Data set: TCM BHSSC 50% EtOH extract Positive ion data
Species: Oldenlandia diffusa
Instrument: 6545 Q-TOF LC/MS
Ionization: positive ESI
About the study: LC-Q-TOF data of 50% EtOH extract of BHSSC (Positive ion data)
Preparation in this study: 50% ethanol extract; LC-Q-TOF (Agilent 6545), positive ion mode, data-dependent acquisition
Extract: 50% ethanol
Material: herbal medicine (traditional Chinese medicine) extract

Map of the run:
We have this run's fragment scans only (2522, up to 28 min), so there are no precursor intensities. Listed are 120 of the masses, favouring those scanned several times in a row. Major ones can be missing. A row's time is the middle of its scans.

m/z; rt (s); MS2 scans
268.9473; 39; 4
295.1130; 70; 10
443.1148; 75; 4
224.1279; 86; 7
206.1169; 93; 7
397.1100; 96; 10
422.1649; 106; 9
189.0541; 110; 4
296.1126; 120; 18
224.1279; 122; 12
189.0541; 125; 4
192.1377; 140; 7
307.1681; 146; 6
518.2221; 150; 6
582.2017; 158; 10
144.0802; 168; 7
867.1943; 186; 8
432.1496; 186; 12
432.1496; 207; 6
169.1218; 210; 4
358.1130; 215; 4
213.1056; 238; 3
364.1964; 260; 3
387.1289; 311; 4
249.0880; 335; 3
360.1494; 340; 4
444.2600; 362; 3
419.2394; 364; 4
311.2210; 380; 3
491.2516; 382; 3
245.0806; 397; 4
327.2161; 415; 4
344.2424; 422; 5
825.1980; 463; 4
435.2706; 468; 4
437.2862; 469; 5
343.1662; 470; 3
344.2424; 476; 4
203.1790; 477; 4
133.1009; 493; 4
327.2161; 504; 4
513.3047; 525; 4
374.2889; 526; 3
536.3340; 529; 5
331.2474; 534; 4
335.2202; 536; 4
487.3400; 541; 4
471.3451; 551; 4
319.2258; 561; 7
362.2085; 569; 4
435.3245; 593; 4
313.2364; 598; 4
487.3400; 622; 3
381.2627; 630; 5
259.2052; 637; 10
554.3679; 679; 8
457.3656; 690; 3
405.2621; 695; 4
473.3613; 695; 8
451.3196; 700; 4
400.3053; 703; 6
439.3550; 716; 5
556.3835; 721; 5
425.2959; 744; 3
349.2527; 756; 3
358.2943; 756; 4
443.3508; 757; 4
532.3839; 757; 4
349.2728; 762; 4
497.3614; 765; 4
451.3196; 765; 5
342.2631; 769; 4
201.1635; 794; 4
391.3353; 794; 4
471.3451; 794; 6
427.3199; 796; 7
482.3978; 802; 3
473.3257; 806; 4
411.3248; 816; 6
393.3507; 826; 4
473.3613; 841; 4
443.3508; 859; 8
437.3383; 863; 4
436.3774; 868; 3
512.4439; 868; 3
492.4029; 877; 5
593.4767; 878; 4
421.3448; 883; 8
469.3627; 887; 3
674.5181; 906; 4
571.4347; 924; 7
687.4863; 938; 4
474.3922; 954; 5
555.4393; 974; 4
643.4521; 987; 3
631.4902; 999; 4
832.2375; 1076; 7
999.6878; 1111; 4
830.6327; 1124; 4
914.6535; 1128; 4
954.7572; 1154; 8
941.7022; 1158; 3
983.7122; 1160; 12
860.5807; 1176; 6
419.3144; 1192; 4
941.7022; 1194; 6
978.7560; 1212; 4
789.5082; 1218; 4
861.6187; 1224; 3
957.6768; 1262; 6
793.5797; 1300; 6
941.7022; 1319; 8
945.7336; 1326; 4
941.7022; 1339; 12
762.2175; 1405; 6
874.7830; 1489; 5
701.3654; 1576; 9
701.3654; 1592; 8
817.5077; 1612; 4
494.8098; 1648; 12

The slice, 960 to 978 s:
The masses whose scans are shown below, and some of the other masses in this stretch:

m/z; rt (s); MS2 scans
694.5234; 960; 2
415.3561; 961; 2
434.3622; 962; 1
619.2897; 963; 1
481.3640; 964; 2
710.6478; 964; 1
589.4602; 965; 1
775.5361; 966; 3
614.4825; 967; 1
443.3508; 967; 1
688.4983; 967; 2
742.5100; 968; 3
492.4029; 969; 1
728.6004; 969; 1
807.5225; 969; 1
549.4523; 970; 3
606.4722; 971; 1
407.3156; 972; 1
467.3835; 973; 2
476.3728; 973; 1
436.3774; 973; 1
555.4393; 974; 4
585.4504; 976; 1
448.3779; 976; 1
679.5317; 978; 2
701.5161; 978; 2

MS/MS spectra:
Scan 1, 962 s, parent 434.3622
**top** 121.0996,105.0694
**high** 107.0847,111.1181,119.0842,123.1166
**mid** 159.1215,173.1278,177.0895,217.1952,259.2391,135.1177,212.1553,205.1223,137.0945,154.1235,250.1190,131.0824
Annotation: Ion C27H48NO3+, likely [M+NH4]+ of C27H44O3; structure open. (p = 0.85).
Assigned peaks:
- 105.0694 C8H9+
- 107.0847 C8H11+
- 119.0842 C9H11+
- 123.1166 C9H15+
- 135.1177 C10H15+
- 137.0945 C9H13O+
- 177.0895 C11H13O2+
- 205.1223 C13H17O2+
- 217.1952 C16H25+
- 259.2391 C19H31+ (C8H17NO3 lost)
Possible structures for C27H44O3 [M+NH4]+ (probability):
- Calcitriol, C=C1C(=CC=C2CCCC3(C)C2CCC3C(C)CCCC(C)(C)O)CC(O)CC1O (17%)
- C=C1CCC(O)(OO)CC1=CC=C1CCCC2(C)C1CCC2C(C)CCCC(C)C (11%)
- 5alpha,8alpha-epidioxycholest-6-en-3beta-ol, CC(C)CCCC(C)C1CCC2C1(C)CCC1C23C=CC2(CC(O)CCC12C)OO3 (11%)
- 6-hydroperoxy-9,10-seco-4,7,10(19)-cholestatrien-3-ol, C=C1CCC(O)C=C1C(C=C1CCCC2(C)C1CCC2C(C)CCCC(C)C)OO (10%)
- CC(C)CCCC(C)C1CCC2C(=CC3OOCC4=C3CC(O)CC4)CCCC21C (6%)
- something else (45%)

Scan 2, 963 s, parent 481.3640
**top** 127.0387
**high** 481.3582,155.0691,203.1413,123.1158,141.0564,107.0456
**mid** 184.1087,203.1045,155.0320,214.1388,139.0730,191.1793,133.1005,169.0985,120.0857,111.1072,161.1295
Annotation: Not annotated.

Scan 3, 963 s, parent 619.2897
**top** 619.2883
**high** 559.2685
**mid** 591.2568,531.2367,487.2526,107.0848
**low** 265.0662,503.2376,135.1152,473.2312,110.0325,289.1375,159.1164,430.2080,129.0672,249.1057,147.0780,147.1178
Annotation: Precursor loses C2H4 to 591.2568, C2H4O2 to 559.2685, C6H10O4 to 473.2312. By mass alone: 159.1164 C12H15+.

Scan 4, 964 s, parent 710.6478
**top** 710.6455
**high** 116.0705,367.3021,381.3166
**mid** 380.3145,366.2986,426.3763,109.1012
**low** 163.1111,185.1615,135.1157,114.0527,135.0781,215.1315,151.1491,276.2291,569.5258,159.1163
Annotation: By mass alone: 159.1163 C12H15+, 116.0705 C5H10NO2+, 109.1012 C8H13+.

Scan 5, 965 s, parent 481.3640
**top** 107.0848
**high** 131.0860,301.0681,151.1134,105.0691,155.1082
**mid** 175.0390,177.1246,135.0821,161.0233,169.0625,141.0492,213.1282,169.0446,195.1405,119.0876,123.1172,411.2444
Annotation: Ion formula C30H50NaO3+; adduct and structure open. This ion alone may not settle the call.

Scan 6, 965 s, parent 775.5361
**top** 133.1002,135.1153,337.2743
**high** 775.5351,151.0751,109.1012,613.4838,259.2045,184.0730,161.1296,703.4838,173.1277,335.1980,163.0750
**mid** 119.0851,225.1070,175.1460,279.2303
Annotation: Precursor loses C6H10O5 to 613.4838. By mass alone: 119.0851 C9H11+, 109.1012 C8H13+.

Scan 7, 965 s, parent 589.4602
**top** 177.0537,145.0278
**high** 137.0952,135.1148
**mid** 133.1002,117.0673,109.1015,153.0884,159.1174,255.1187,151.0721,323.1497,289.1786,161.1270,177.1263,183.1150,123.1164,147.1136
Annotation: By mass alone: 159.1174 C12H15+, 123.1164 C9H15+, 109.1015 C8H13+.

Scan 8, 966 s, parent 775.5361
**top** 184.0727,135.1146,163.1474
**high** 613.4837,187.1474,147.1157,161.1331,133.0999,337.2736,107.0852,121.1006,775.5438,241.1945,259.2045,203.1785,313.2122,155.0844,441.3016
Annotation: Precursor loses C6H10O5 to 613.4837. By mass alone: 163.1474 C12H19+, 161.1331 C12H17+, 107.0852 C8H11+.

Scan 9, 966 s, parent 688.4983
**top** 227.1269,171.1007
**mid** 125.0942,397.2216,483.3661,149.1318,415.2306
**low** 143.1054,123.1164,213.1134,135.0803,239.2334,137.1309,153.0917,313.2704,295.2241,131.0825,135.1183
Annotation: By mass alone: 149.1318 C11H17+, 123.1164 C9H15+.

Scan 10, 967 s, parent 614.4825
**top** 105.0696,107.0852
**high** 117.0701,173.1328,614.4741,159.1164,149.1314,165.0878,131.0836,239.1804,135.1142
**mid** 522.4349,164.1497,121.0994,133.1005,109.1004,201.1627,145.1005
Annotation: By mass alone: 173.1328 C13H17+, 159.1164 C12H15+, 145.1005 C11H13+, 117.0701 C9H9+, 107.0852 C8H11+, 105.0696 C8H9+.

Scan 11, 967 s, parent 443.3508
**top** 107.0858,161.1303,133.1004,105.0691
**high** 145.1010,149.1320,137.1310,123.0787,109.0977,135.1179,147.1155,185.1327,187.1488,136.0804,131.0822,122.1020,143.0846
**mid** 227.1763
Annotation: Ion formula C29H47O3+; adduct and structure open. (p = 0.98).
Assigned peaks:
- 105.0691 C8H9+
- 107.0858 C8H11+
- 123.0787 C8H11O+
- 137.1310 C10H17+
- 143.0846 C11H11+
- 145.1010 C11H13+
- 147.1155 C11H15+
- 149.1320 C11H17+
- 185.1327 C14H17+
- 187.1488 C14H19+

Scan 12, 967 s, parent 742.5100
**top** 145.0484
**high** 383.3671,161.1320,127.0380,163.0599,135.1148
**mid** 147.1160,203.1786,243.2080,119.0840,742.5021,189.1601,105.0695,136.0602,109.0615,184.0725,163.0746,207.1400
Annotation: Ion formula probably C40H72NO11+. (p = 0.57).
Assigned peaks:
- 105.0695 C8H9+
- 119.0840 C9H11+
- 127.0380 C6H7O3+
- 145.0484 C6H9O4+
- 147.1160 C11H15+
- 161.1320 C12H17+
- 163.0599 C6H11O5+
- 163.0746 C10H11O2+
- 203.1786 C15H23+
- 243.2080 C18H27+
- 383.3671 C28H47+
- 742.5021 C40H72NO11+ precursor

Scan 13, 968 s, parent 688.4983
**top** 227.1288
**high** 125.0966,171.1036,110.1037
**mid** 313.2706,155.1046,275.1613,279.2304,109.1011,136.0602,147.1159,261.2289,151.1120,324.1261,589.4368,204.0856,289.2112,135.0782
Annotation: By mass alone: 151.1120 C10H15O+, 125.0966 C8H13O+, 109.1011 C8H13+.

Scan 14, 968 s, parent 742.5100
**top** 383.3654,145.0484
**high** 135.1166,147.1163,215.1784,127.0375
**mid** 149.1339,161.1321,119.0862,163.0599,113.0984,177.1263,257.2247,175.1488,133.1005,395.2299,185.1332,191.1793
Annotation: By mass alone: 161.1321 C12H17+, 147.1163 C11H15+, 135.1166 C10H15+, 119.0862 C9H11+.

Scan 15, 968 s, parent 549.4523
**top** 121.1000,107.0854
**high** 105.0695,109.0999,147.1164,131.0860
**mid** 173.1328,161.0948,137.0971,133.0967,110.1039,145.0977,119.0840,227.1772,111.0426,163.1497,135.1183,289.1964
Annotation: By mass alone: 173.1328 C13H17+, 147.1164 C11H15+, 131.0860 C10H11+, 107.0854 C8H11+, 105.0695 C8H9+.

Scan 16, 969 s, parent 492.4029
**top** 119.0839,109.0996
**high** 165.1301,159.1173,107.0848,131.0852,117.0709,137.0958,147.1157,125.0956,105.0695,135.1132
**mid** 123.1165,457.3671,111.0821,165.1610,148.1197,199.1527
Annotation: Precursor loses H2O + NH3 to 457.3671. By mass alone: 159.1173 C12H15+, 131.0852 C10H11+, 123.1165 C9H15+, 105.0695 C8H9+.

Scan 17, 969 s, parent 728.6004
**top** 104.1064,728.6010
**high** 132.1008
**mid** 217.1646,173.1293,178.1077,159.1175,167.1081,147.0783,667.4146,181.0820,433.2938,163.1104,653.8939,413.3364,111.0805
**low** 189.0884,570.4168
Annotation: Ion formula probably C42H82NO8+.
Assigned peaks:
- 104.1064 C5H14NO+
- 111.0805 C7H11O+
- 132.1008 C6H14NO2+
- 159.1175 C12H15+
- 163.1104 C11H15O+
- 178.1077 C7H16NO4+
- 728.6010 C42H82NO8+ precursor

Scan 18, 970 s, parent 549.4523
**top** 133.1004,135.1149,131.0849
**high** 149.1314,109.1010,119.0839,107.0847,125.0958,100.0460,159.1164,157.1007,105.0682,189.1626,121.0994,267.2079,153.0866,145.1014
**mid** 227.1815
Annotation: By mass alone: 159.1164 C12H15+, 157.1007 C12H13+, 145.1014 C11H13+, 131.0849 C10H11+, 109.1010 C8H13+.

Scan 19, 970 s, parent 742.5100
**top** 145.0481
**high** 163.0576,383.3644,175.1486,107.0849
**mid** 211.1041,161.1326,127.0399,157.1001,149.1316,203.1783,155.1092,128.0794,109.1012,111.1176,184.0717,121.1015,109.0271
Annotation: Ion formula probably C40H72NO11+. (p = 0.61).
Assigned peaks:
- 107.0849 C8H11+
- 109.0271 C6H5O2+
- 109.1012 C8H13+
- 111.1176 C8H15+
- 127.0399 C6H7O3+
- 145.0481 C6H9O4+
- 149.1316 C11H17+
- 157.1001 C12H13+
- 161.1326 C12H17+
- 175.1486 C13H19+
- 203.1783 C15H23+
- 383.3644 C28H47+

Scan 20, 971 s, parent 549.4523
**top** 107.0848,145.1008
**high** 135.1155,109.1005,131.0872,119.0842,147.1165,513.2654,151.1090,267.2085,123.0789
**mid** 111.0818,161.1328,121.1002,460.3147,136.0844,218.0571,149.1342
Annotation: By mass alone: 161.1328 C12H17+, 147.1165 C11H15+, 145.1008 C11H13+.

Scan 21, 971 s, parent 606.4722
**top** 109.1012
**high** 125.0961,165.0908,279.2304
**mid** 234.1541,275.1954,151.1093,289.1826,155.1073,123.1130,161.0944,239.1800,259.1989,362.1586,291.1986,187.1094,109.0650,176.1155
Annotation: By mass alone: 155.1073 C9H15O2+, 109.1012 C8H13+.

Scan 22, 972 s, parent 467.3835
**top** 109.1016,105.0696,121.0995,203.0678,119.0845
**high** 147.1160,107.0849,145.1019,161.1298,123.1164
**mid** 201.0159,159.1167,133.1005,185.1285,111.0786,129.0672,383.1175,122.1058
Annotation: Tentative formulas, best first: C27H51N2O4+, score 0.58. If C27H51N2O4+: fragments: 203.0678 C12H11O3+, 185.1285 C9H17N2O2+, 159.1167 C12H15+, 147.1160 C11H15+, 145.1019 C11H13+, 123.1164 C9H15+, 119.0845 C9H11+, 109.1016 C8H13+, 107.0849 C8H11+, 105.0696 C8H9+.

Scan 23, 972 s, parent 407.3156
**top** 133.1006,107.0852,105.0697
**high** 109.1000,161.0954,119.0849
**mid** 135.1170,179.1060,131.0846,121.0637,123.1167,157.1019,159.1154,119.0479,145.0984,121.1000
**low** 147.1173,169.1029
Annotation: Ion formula probably C25H43O4+. (p = 0.88).
Assigned peaks:
- 105.0697 C8H9+
- 107.0852 C8H11+
- 109.1000 C8H13+
- 119.0479 C8H7O+
- 119.0849 C9H11+
- 121.0637 C8H9O+
- 123.1167 C9H15+
- 131.0846 C10H11+
- 135.1170 C10H15+
- 147.1173 C11H15+
- 157.1019 C12H13+
- 159.1154 C12H15+
- 161.0954 C11H13O+
- 179.1060 C11H15O2+

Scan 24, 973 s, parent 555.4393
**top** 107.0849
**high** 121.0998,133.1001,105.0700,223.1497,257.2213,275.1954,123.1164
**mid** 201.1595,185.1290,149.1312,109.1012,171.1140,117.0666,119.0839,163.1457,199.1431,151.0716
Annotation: Ion formula probably C36H59O4+. This scan alone may not settle the call. (p = 0.86).
Assigned peaks:
- 105.0700 C8H9+
- 107.0849 C8H11+
- 109.1012 C8H13+
- 119.0839 C9H11+
- 123.1164 C9H15+
- 149.1312 C11H17+

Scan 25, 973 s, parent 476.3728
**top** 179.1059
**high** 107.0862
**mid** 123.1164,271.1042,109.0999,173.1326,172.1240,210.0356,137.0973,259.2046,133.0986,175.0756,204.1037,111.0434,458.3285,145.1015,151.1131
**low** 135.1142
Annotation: By mass alone: 173.1326 C13H17+, 145.1015 C11H13+, 123.1164 C9H15+, 107.0862 C8H11+.

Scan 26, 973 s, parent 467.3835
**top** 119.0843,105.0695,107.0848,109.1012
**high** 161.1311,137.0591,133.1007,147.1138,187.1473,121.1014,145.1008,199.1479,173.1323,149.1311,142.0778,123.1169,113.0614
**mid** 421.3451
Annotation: Tentative formulas, best first: C27H51N2O4+, score 0.51. If C27H51N2O4+: fragment formulas: 199.1479 C15H19+, 187.1473 C14H19+, 173.1323 C13H17+, 161.1311 C12H17+, 149.1311 C11H17+, 145.1008 C11H13+, 137.0591 C8H9O2+, 123.1169 C9H15+, 119.0843 C9H11+, 109.1012 C8H13+, 107.0848 C8H11+, 105.0695 C8H9+. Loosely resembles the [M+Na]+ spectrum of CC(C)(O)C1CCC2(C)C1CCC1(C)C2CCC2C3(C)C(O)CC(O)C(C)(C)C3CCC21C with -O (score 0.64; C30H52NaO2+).

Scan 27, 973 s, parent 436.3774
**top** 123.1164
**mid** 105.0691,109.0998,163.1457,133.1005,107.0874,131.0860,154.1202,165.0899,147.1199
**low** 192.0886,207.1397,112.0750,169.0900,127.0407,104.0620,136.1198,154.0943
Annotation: Ion formula probably C27H50NO3+. (p = 0.89).
Assigned peaks:
- 105.0691 C8H9+
- 109.0998 C8H13+
- 112.0750 C6H10NO+
- 123.1164 C9H15+
- 131.0860 C10H11+
- 165.0899 C10H13O2+
Possible structures for C27H46O3 [M+NH4]+ (probability):
- cholest-5-ene-3beta,7alpha,26-triol, CC(CO)CCCC(C)C1CCC2C3C(O)C=C4CC(O)CCC4(C)C3CCC12C (22%)
- 7alpha,25-dihydroxycholesterol, CC(CCCC(C)(C)O)C1CCC2C3C(O)C=C4CC(O)CCC4(C)C3CCC12C (10%)
- something else (68%)

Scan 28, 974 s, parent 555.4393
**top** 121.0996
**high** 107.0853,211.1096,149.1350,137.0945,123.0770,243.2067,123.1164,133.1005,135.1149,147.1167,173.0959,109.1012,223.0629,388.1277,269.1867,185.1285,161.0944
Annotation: Ion formula probably C36H59O4+. (p = 0.88).
Assigned peaks:
- 107.0853 C8H11+
- 109.1012 C8H13+
- 123.1164 C9H15+
- 135.1149 C10H15+
- 137.0945 C9H13O+
- 147.1167 C11H15+
- 161.0944 C11H13O+
- 173.0959 C12H13O+
- 211.1096 C15H15O+
- 269.1867 C19H25O+

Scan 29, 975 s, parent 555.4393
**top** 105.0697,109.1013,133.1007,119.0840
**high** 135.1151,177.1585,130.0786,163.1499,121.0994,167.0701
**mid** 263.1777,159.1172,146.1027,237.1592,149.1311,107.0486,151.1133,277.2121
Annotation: Ion formula probably C36H59O4+. This scan alone may not settle the call. (p = 0.86).
Assigned peaks:
- 105.0697 C8H9+
- 107.0486 C7H7O+
- 109.1013 C8H13+
- 119.0840 C9H11+
- 135.1151 C10H15+
- 149.1311 C11H17+
- 159.1172 C12H15+
- 167.0701 C9H11O3+
- 263.1777 C20H23+

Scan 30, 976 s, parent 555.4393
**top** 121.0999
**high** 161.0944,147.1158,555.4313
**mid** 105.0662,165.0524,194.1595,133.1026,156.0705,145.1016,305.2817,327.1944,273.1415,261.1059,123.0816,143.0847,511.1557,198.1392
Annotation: Ion formula probably C36H59O4+. This scan alone may not settle the call. (p = 0.86).
Assigned peaks:
- 143.0847 C11H11+
- 145.1016 C11H13+
- 147.1158 C11H15+
- 161.0944 C11H13O+
- 305.2817 C21H37O+
- 327.1944 C21H27O3+

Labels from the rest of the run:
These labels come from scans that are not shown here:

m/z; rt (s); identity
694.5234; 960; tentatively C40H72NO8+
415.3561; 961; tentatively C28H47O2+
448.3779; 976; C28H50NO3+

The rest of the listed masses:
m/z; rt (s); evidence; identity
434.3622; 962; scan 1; probably C27H44O3 [M+NH4]+
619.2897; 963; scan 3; unknown
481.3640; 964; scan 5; probably C30H50NaO3+
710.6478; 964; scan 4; unknown
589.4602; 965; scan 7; unknown
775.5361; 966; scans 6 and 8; unknown
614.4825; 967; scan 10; unknown
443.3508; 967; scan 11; C29H47O3+
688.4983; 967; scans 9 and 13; unknown
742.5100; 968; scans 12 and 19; tentatively C40H72NO11+
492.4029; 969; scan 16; unknown
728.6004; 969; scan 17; tentatively C42H82NO8+
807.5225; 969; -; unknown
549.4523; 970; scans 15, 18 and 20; unknown
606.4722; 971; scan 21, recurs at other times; unknown (perhaps background, or a peak's tail)
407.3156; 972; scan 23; tentatively C25H43O4+
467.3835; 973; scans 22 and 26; unknown
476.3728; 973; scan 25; unknown
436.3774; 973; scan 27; tentatively C27H50NO3+
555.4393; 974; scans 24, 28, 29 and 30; tentatively C36H59O4+
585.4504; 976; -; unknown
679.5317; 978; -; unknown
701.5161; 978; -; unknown